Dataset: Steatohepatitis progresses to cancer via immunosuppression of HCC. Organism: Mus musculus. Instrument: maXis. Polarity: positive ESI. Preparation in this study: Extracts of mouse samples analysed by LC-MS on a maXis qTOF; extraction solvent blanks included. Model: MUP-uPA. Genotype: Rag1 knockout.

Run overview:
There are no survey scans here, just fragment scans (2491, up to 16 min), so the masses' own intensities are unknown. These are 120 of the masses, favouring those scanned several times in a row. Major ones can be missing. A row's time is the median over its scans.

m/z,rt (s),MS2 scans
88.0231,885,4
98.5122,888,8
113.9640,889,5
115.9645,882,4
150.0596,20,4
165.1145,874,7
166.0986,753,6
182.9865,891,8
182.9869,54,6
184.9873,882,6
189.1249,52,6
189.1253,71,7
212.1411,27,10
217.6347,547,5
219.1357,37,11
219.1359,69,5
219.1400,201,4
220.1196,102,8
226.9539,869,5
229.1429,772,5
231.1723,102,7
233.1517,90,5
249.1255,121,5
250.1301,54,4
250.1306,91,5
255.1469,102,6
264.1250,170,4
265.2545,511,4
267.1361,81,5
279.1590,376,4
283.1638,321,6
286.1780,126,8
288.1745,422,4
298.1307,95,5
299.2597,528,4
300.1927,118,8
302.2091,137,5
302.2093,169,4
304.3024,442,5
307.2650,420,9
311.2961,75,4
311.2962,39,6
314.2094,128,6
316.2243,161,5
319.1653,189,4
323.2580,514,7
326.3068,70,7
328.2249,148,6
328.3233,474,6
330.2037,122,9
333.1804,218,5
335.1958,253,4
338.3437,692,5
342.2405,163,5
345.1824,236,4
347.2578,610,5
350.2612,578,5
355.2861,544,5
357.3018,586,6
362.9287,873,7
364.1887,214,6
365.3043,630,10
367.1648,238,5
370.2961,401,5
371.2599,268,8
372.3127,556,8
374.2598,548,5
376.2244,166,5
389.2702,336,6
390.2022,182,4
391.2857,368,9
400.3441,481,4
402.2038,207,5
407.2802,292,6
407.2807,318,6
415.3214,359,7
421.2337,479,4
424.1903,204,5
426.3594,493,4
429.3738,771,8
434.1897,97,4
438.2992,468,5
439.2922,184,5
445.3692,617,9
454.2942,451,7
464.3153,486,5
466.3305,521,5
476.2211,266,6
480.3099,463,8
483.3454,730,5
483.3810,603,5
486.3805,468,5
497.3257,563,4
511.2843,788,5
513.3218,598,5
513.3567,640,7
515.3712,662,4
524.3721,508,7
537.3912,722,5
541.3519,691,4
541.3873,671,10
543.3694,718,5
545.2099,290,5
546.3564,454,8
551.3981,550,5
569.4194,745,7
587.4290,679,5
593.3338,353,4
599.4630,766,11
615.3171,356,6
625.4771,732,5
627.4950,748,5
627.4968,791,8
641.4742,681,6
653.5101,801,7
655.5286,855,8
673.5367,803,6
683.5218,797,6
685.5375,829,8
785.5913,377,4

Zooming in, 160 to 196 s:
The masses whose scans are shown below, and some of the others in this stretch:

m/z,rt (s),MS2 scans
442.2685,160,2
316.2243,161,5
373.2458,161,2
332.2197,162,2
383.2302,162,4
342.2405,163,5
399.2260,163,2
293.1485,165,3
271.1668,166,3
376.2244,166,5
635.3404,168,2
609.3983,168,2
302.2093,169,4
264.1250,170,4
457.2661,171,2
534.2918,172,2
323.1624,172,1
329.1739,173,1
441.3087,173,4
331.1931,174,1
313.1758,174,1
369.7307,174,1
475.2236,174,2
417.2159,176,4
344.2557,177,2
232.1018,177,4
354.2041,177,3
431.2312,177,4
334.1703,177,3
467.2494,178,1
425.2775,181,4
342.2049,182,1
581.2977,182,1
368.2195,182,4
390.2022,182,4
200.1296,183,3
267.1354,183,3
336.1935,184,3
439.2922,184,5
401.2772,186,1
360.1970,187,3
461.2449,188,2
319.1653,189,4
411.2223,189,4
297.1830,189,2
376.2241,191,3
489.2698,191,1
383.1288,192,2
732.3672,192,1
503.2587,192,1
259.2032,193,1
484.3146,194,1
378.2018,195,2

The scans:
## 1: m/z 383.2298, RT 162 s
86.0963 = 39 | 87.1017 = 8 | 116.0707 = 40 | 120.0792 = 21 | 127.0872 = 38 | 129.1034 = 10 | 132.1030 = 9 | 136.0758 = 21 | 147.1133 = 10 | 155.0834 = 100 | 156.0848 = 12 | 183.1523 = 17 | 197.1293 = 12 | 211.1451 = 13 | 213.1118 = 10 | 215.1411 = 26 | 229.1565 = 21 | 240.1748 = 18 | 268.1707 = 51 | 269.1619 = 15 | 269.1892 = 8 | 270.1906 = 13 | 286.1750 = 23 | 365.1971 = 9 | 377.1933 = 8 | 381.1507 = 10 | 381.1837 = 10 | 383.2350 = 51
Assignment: Ion C18H31N4O5+, likely [M+H]+ of C18H30N4O5; structure open.
Fragment ions: 383.2350: precursor; 286.1750: C13H24N3O4+ (loss of C5H7NO); 269.1892: C14H25N2O3+; 269.1619: C12H21N4O3+; 229.1565: C11H21N2O3+; 215.1411: C10H19N2O3+; 211.1451: C11H19N2O2+; 197.1293: C10H17N2O2+; 183.1523: C10H19N2O+; 155.0834: C7H11N2O2+; 147.1133: C6H15N2O2+; 136.0758: C8H10NO+; 132.1030: C6H14NO2+; 129.1034: C6H13N2O+; 127.0872: C6H11N2O+; 116.0707: C5H10NO2+; 86.0963: C5H12N+
Structure candidates for C18H30N4O5 [M+H]+, most likely first: CCC(C)C(NC(=O)C1CCCN1C(=O)CN)C(=O)N1CCCC1C(=O)O (0.15); none of these (0.85)

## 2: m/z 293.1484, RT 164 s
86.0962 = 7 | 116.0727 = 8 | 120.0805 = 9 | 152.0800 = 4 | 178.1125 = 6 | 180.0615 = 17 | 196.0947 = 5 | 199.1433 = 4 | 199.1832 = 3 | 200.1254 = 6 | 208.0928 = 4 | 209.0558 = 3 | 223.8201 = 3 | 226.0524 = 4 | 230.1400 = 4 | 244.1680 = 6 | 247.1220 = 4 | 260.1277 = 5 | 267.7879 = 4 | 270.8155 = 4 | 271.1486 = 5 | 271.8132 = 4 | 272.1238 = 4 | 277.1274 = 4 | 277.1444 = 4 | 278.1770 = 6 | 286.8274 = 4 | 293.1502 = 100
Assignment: Ion formula probably C13H22N2NaO4+. Another ion of the same compound would help confirm this.

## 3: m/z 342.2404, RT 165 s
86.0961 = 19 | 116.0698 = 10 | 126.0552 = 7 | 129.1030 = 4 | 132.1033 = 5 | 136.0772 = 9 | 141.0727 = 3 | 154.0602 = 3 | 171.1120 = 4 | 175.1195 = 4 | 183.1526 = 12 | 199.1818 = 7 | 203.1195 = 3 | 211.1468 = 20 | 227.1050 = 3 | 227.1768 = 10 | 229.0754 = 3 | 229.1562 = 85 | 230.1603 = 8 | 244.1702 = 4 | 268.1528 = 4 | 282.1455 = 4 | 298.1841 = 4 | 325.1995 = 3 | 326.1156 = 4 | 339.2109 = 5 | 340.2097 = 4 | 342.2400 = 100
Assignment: Likely diprotin A, CCC(C)C(N)C(=O)N1CCCC1C(=O)NC(C(=O)O)C(C)CC or a close isomer (C17H31N3O4, [M+H]+).
Fragment ions: 342.2400: precursor; 268.1528: C14H22NO4+ (loss of C3H10N2); 244.1702: C16H22NO+; 229.1562: C11H21N2O3+; 227.1768: C12H23N2O2+; 199.1818: C11H23N2O+; 171.1120: C8H15N2O2+; 136.0772: C8H10NO+; 132.1033: C6H14NO2+; 129.1030: C6H13N2O+; 126.0552: C6H8NO2+; 116.0698: C5H10NO2+; 86.0961: C5H12N+
Structure candidates for C17H31N3O4 [M+H]+, most likely first: diprotin A, CCC(C)C(N)C(=O)N1CCCC1C(=O)NC(C(=O)O)C(C)CC (0.31); Leu-Pro-Ile, CCC(C)C(NC(=O)C1CCCN1C(=O)C(N)CC(C)C)C(=O)O (0.06); Ile-Pro-Leu, CCC(C)C(N)C(=O)N1CCCC1C(=O)NC(CC(C)C)C(=O)O (0.04); Leu-Pro-Leu, CC(C)CC(N)C(=O)N1CCCC1C(=O)NC(CC(C)C)C(=O)O (0.03); none of these (0.56)

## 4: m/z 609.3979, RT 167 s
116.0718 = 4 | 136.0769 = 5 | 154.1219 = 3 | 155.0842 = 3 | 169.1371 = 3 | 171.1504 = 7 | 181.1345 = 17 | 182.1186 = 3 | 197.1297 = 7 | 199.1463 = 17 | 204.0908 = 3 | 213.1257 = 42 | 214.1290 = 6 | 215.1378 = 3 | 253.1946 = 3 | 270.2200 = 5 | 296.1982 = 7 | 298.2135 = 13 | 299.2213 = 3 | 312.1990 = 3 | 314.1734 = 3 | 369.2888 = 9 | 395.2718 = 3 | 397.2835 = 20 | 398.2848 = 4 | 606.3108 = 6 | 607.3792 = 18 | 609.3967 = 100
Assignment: Ion C30H53N6O7+, likely [M+H]+ of C30H52N6O7; structure open. This scan alone may not settle the call.
Fragment ions: 609.3967: precursor; 395.2718: C20H35N4O4+; 312.1990: C20H26NO2+; 296.1982: C15H26N3O3+; 213.1257: C10H17N2O3+; 199.1463: C10H19N2O2+; 197.1297: C10H17N2O2+; 182.1186: C10H16NO2+; 181.1345: C10H17N2O+; 171.1504: C9H19N2O+; 155.0842: C7H11N2O2+; 136.0769: C8H10NO+; 116.0718: C5H10NO2+

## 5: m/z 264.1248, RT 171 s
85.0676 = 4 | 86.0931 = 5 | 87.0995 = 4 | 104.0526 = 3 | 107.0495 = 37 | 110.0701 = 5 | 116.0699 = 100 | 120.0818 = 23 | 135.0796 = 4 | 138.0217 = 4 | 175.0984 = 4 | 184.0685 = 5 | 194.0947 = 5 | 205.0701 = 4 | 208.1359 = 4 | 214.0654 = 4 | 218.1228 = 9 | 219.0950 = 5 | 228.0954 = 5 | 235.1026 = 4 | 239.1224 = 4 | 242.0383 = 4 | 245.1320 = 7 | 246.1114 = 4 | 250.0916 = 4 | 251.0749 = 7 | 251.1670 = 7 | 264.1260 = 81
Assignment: Ion C14H18NO4+, likely [M+H]+ of C14H17NO4; structure open.
Fragment ions: 264.1260: precursor; 208.1359: C12H18NO2+ (loss of C2O2); 135.0796: C9H11O+; 120.0818: C8H10N+; 116.0699: C5H10NO2+; 107.0495: C7H7O+

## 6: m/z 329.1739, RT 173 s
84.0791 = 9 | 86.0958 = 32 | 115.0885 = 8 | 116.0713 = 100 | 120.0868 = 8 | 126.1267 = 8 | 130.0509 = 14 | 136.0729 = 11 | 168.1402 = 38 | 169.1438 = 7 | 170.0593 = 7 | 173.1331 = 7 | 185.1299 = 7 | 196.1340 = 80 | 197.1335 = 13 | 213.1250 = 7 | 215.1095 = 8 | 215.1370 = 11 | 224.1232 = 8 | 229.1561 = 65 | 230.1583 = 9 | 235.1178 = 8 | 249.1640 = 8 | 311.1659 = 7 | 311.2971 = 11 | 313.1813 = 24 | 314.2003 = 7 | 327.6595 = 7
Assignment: Ion formula probably C15H25N2O6+. This scan alone may not settle the call.
Fragment ions: 235.1178: C10H19O6+ (loss of C5H6N2); 229.1561: C11H21N2O3+; 215.1095: C14H15O2+; 213.1250: C10H17N2O3+; 196.1340: C11H18NO2+; 185.1299: C9H17N2O2+; 173.1331: C13H17+; 170.0593: C11H8NO+; 168.1402: C10H18NO+; 130.0509: C5H8NO3+; 126.1267: C8H16N+; 116.0713: C5H10NO2+; 115.0885: C5H11N2O+; 86.0958: C5H12N+

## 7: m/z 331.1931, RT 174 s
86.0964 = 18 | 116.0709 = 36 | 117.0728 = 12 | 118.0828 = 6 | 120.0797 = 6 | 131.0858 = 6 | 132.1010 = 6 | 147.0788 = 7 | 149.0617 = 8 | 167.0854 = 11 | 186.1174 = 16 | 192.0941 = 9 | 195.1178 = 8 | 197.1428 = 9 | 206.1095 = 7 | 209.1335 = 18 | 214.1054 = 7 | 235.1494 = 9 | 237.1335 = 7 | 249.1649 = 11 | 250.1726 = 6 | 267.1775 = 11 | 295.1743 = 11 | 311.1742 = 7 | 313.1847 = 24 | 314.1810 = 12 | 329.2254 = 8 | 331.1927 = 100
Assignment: Losses from the precursor: H2O to 313.1847, 2 H2O to 295.1743, CH2O2 + H2O to 267.1775. Fragments with one fitting formula: 116.0709 C5H10NO2+, 86.0964 C5H12N+. Commonly read as 86.0964 (leucine or isoleucine immonium), though other structures fit. No confident formula. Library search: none.

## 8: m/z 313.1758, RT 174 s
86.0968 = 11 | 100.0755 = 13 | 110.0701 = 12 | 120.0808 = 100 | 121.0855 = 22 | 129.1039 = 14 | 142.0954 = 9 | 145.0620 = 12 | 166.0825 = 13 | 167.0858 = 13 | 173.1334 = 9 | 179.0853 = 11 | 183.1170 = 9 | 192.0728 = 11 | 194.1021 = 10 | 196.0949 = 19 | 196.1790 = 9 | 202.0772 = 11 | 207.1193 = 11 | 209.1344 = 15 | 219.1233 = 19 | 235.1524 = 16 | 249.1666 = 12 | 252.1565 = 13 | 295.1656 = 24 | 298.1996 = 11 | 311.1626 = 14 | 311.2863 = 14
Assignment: Losses from the precursor: H2O to 295.1656. Fragments with one fitting formula: 86.0968 C5H12N+. No confident formula. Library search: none.

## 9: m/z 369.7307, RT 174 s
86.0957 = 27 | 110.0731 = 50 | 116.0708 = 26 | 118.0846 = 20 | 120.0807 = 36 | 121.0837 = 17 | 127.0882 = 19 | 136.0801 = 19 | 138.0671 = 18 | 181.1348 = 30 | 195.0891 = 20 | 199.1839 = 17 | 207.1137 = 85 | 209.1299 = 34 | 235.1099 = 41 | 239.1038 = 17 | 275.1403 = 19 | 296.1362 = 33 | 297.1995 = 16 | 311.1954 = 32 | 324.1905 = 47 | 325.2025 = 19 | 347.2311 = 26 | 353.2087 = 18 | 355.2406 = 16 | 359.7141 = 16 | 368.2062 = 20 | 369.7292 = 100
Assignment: Fragments with one fitting formula: 116.0708 C5H10NO2+, 86.0957 C5H12N+. Commonly read as 86.0957 (leucine or isoleucine immonium), though other structures fit. No confident formula. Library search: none.

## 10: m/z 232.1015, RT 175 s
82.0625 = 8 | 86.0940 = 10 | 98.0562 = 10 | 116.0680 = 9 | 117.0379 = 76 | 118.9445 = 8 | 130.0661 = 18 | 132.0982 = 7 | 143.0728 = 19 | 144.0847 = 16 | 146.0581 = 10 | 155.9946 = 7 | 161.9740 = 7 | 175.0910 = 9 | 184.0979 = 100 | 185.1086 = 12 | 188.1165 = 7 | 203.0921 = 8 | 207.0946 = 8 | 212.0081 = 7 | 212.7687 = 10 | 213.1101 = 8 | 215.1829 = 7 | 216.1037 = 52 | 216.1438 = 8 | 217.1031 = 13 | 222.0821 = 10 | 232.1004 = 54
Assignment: Tentatively 1-(4-methylsulfanylbutanoyl)pyrrolidine-2-carboxylic acid, CSCCCC(=O)N1CCCC1C(=O)O (C10H17NO3S, [M+H]+). Likely class: Carboxylic acids and derivatives. This scan alone may not settle the call.
Fragment ions: 232.1004: precursor; 184.0979: C9H14NO3+ (loss of CH4S); 144.0847: C7H14NS+ (loss of C3H4O3); 130.0661: C9H8N+; 117.0379: C5H9OS+
Structure candidates for C10H17NO3S [M+H]+, most likely first: 1-(4-methylsulfanylbutanoyl)pyrrolidine-2-carboxylic acid, CSCCCC(=O)N1CCCC1C(=O)O (0.61); none of these (0.39)

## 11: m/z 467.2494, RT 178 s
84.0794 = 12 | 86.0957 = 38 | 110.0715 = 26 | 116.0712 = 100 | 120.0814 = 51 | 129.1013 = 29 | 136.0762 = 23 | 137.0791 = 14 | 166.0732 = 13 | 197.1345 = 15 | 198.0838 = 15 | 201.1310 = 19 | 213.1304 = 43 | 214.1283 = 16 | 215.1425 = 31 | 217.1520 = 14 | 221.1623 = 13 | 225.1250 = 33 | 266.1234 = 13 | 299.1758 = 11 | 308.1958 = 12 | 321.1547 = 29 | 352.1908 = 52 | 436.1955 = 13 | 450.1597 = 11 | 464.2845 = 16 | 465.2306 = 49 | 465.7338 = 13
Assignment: Fragments with one fitting formula: 116.0712 C5H10NO2+, 86.0957 C5H12N+, 84.0794 C5H10N+. Commonly read as 86.0957 (leucine or isoleucine immonium), though other structures fit. No confident formula. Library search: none.

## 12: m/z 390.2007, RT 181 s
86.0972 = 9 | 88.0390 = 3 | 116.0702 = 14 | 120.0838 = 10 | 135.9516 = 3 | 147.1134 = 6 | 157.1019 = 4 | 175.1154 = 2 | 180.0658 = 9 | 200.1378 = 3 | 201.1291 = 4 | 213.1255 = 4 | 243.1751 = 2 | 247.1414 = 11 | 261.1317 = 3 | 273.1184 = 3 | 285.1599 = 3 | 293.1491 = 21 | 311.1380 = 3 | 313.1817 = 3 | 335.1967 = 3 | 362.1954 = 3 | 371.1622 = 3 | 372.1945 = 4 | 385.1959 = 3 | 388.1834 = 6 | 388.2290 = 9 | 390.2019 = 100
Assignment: Ion C18H29N3NaO5+, likely [M+Na]+ of C18H29N3O5; structure open. Another ion of the same compound would help confirm this.
Fragment ions: 390.2019: precursor; 372.1945: C18H27N3NaO4+ (loss of H2O); 247.1414: C12H20N2NaO2+; 201.1291: C14H17O+; 200.1378: C7H19N3NaO2+; 157.1019: C12H13+; 116.0702: C5H10NO2+; 88.0390: C3H6NO2+; 86.0972: C5H12N+

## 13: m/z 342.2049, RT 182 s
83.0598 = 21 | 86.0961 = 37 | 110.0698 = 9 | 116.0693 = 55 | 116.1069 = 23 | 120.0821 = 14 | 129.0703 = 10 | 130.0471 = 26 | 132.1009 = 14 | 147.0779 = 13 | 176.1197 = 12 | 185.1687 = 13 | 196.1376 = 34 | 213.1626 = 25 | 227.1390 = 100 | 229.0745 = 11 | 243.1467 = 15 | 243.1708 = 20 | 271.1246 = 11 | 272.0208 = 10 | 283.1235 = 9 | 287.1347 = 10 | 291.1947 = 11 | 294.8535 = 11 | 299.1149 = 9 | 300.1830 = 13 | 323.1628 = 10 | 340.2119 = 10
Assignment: Losses from the precursor: C5H7NO3 to 213.1626. Fragments with one fitting formula: 116.0693 C5H10NO2+, 86.0961 C5H12N+. Commonly read as 86.0961 (leucine or isoleucine immonium), though other structures fit. Formula candidates: C16H28N3O5+, score 0.15. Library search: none.

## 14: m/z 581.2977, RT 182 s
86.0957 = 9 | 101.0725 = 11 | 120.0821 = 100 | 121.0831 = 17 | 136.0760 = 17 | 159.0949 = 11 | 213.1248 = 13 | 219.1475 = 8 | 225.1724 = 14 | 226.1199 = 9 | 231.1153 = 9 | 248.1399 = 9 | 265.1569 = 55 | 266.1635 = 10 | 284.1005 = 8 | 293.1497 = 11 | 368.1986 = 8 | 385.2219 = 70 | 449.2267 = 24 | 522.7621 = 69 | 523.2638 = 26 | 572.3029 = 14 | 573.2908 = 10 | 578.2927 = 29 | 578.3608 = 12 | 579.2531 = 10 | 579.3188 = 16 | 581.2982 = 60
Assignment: Fragments with one fitting formula: 101.0725 C4H9N2O+, 86.0957 C5H12N+. No confident formula. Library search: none.

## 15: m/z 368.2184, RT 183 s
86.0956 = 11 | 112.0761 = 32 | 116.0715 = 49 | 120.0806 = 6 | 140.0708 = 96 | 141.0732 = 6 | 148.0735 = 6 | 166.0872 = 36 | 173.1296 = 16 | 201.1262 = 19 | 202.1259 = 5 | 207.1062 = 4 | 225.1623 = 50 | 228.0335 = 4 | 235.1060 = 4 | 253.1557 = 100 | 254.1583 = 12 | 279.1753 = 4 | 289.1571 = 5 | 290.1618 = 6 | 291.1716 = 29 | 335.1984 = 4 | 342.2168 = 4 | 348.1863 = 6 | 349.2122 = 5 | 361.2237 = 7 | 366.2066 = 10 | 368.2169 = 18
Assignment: Comes out with scan 12, and together they fit one molecule, C18H29N3O5, as [M+Na]+ there and [M+H]+ here. So this ion is probably C18H30N3O5+.
Fragment ions: 368.2169: precursor; 291.1716: C16H23N2O3+ (loss of C2H7NO2); 289.1571: C16H21N2O3+; 253.1557: C13H21N2O3+; 202.1259: C13H16NO+; 173.1296: C8H17N2O2+; 166.0872: C9H12NO2+; 148.0735: C4H10N3O3+; 140.0708: C7H10NO2+; 120.0806: C8H10N+; 116.0715: C5H10NO2+; 112.0761: C6H10NO+; 86.0956: C5H12N+
Structure candidates for C18H29N3O5 [M+H]+, most likely first: CCC(C)C(NC(=O)C1CCCN1C(C)=O)C(=O)N1CCCC1C(=O)O (in silico) (0.09); CC(=O)N1CCCC1C(=O)NC(CC(C)C)C(=O)N1CCCC1C(=O)O (in silico) (0.08); none of these (0.83)

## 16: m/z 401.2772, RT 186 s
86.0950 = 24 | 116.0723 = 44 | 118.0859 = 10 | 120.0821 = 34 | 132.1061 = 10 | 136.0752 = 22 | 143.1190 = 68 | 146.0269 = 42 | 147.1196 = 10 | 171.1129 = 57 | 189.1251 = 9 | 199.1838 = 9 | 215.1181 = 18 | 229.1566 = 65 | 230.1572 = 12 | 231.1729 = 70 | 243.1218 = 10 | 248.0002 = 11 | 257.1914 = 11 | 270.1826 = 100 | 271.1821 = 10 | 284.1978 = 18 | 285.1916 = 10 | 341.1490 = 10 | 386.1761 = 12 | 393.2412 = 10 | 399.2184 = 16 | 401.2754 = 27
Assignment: Ion C19H37N4O5+, likely [M+H]+ of C19H36N4O5; structure open.
Fragment ions: 401.2754: precursor; 285.1916: C13H25N4O3+; 284.1978: C14H26N3O3+; 271.1821: C17H23N2O+; 270.1826: C13H24N3O3+; 243.1218: C12H19O5+; 229.1566: C11H21N2O3+; 215.1181: C13H15N2O+; 199.1838: C11H23N2O+; 189.1251: C8H17N2O3+; 171.1129: C8H15N2O2+; 143.1190: C7H15N2O+; 120.0821: C8H10N+; 118.0859: C5H12NO2+; 116.0723: C5H10NO2+; 86.0950: C5H12N+

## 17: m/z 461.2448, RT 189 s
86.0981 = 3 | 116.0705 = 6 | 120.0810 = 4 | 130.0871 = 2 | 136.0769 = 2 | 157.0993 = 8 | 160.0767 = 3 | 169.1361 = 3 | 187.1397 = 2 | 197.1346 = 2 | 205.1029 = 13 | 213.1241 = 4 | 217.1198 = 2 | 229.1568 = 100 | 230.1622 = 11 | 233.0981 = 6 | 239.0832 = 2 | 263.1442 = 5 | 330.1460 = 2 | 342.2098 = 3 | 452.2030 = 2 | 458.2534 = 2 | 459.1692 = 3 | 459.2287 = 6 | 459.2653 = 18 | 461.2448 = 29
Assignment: Ion C20H37N4O6S+, likely [M+H]+ of C20H36N4O6S; structure open. Likely class: Carboxylic acids and derivatives.
Fragment ions: 461.2448: precursor; 229.1568: C11H21N2O3+; 213.1241: C10H17N2O3+; 157.0993: C7H13N2O2+; 116.0705: C5H10NO2+
Structure candidates for C20H36N4O6S [M+H]+, most likely first: CCC(C)C(NC(=O)C1CCCN1C(=O)C(CCSC)NC(=O)C(N)C(C)O)C(=O)O (in silico) (0.13); CSCCC(NC(=O)C(N)C(C)O)C(=O)N1CCCC1C(=O)NC(CC(C)C)C(=O)O (in silico) (0.06); none of these (0.81)

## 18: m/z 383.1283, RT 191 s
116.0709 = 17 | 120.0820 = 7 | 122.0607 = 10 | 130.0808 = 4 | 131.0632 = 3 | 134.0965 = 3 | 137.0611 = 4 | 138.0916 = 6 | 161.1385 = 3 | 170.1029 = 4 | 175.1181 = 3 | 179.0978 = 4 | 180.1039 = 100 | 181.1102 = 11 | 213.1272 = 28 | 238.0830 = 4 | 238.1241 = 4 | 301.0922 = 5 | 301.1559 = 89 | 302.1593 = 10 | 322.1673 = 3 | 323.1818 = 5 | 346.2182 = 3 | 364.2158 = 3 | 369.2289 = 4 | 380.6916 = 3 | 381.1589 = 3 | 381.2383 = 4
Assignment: Fragments with one fitting formula: 116.0709 C5H10NO2+. Formula candidates: C17H23N2O6S+, score 0.11. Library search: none.

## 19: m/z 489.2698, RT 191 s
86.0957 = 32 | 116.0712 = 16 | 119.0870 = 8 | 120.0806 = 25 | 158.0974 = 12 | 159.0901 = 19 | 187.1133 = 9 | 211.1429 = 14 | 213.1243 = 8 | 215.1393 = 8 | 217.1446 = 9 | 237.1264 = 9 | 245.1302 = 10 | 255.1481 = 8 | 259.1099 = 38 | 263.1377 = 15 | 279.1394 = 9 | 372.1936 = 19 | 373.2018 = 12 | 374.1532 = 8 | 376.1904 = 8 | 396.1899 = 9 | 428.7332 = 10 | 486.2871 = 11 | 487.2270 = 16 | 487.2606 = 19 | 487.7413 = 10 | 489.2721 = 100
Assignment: Fragments with one fitting formula: 116.0712 C5H10NO2+, 86.0957 C5H12N+. Commonly read as 86.0957 (leucine or isoleucine immonium), though other structures fit. No confident formula. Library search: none.

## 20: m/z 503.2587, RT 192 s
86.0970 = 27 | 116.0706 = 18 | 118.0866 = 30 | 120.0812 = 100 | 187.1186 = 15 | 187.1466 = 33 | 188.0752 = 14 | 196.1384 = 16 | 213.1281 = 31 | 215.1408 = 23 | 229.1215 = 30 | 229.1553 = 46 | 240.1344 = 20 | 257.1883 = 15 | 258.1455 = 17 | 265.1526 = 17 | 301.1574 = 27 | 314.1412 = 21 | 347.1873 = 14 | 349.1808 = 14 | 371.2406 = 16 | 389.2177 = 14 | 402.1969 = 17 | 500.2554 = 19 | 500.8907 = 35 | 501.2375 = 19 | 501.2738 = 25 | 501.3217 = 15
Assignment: Fragments with one fitting formula: 118.0866 C5H12NO2+, 116.0706 C5H10NO2+, 86.0970 C5H12N+. Commonly read as 86.0970 (leucine or isoleucine immonium), though other structures fit. No confident formula. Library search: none.

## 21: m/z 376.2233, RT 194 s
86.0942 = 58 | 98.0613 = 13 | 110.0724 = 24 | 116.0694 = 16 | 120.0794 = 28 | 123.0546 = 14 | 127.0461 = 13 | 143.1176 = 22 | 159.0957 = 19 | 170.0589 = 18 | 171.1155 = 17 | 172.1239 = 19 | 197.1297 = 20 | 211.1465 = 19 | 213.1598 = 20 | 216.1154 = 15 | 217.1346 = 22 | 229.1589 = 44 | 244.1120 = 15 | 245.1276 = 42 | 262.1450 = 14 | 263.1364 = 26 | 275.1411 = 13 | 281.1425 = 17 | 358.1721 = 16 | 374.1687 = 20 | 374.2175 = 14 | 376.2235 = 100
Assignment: Ion C20H30N3O4+, likely [M+H]+ of C20H29N3O4; structure open. This scan alone may not settle the call.
Fragment ions: 376.2235: precursor; 275.1411: C15H19N2O3+; 262.1450: C15H20NO3+; 245.1276: C14H17N2O2+; 229.1589: C16H21O+; 217.1346: C13H17N2O+; 216.1154: C12H14N3O+; 213.1598: C11H21N2O2+; 211.1465: C11H19N2O2+; 197.1297: C10H17N2O2+; 171.1155: C8H15N2O2+; 143.1176: C7H15N2O+; 123.0546: C6H7N2O+; 116.0694: C5H10NO2+; 110.0724: C5H8N3+; 98.0613: C5H8NO+
Structure candidates for C20H29N3O4 [M+H]+, most likely first: Phe-Pro-Ile, CCC(C)C(NC(=O)C1CCCN1C(=O)C(N)Cc1ccccc1)C(=O)O (0.07); Pro-Phe-Ile, CCC(C)C(NC(=O)C(Cc1ccccc1)NC(=O)C1CCCN1)C(=O)O (0.07); Leu-Pro-Phe, CC(C)CC(N)C(=O)N1CCCC1C(=O)NC(Cc1ccccc1)C(=O)O (0.04); none of these (0.82)

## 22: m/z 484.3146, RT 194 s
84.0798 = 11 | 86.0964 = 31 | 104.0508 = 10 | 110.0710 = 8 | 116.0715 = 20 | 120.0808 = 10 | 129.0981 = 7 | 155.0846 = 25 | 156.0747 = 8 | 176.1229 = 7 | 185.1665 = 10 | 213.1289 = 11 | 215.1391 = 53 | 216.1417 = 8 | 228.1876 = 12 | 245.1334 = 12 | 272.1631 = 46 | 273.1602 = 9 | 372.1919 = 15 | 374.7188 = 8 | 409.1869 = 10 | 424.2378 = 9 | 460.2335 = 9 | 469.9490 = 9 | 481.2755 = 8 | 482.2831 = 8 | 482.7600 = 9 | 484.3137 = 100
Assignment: Ion formula probably C23H42N5O6+. Another ion of the same compound would help confirm this.
Fragment ions: 484.3137: precursor; 372.1919: C15H26N5O6+; 273.1602: C11H21N4O4+; 272.1631: C12H22N3O4+; 245.1334: C19H17+; 215.1391: C10H19N2O3+; 213.1289: C15H17O+; 185.1665: C10H21N2O+; 155.0846: C12H11+; 120.0808: C8H10N+; 116.0715: C5H10NO2+; 110.0710: C5H8N3+; 104.0508: C7H6N+; 86.0964: C5H12N+; 84.0798: C5H10N+

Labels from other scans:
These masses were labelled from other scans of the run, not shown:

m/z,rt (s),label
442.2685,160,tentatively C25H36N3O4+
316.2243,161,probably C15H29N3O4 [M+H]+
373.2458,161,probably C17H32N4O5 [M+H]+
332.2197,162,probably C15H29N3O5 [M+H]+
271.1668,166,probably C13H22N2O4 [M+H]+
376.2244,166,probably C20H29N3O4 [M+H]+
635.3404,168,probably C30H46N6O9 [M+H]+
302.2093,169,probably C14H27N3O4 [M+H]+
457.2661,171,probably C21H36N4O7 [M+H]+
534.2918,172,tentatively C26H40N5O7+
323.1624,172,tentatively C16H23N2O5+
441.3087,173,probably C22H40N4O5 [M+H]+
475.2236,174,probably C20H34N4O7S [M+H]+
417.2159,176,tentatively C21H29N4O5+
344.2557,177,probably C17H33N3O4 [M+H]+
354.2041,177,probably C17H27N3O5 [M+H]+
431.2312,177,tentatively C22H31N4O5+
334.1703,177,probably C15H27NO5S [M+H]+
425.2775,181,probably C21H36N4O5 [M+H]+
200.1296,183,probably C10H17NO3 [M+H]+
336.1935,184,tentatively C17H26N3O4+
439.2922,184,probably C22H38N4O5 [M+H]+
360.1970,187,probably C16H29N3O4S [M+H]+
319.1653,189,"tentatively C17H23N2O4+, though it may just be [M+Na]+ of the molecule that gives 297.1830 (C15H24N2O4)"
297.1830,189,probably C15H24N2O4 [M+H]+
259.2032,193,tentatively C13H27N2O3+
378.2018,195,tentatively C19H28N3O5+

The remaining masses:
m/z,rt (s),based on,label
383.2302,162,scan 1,probably C18H30N4O5 [M+H]+
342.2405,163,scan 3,"likely diprotin A or an isomer, C17H31N3O4 [M+H]+"
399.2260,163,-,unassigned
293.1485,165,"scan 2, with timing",probably [M+Na]+ of the molecule that gives 271.1668 (C13H22N2O4)
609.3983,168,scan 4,probably C30H52N6O7 [M+H]+
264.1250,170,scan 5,probably C14H17NO4 [M+H]+
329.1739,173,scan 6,tentatively C15H25N2O6+
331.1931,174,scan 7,unassigned
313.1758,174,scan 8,unassigned
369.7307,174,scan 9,unassigned
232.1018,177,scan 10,"tentatively 1-(4-methylsulfanylbutanoyl)pyrrolidine-2-carboxylic acid, C10H17NO3S [M+H]+"
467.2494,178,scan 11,unassigned
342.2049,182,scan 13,unassigned
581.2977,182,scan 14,unassigned
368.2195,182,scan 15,probably C18H29N3O5 [M+H]+
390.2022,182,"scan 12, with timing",probably [M+Na]+ of the molecule that gives 368.2195 (C18H29N3O5)
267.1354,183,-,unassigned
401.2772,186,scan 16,probably C19H36N4O5 [M+H]+
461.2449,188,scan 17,probably C20H36N4O6S [M+H]+
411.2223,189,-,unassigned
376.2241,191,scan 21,probably C20H29N3O4 [M+H]+
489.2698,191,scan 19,unassigned
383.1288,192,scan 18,unassigned
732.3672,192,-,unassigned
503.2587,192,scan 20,unassigned
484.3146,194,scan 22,tentatively C23H42N5O6+

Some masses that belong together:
- At 166 s, 2 masses probably come from one molecule, C13H22N2O4: 271.1668 [M+H]+ and 293.1485 [M+Na]+.
- At 182 s, 2 masses probably come from one molecule, C18H29N3O5: 368.2195 [M+H]+ and 390.2022 [M+Na]+.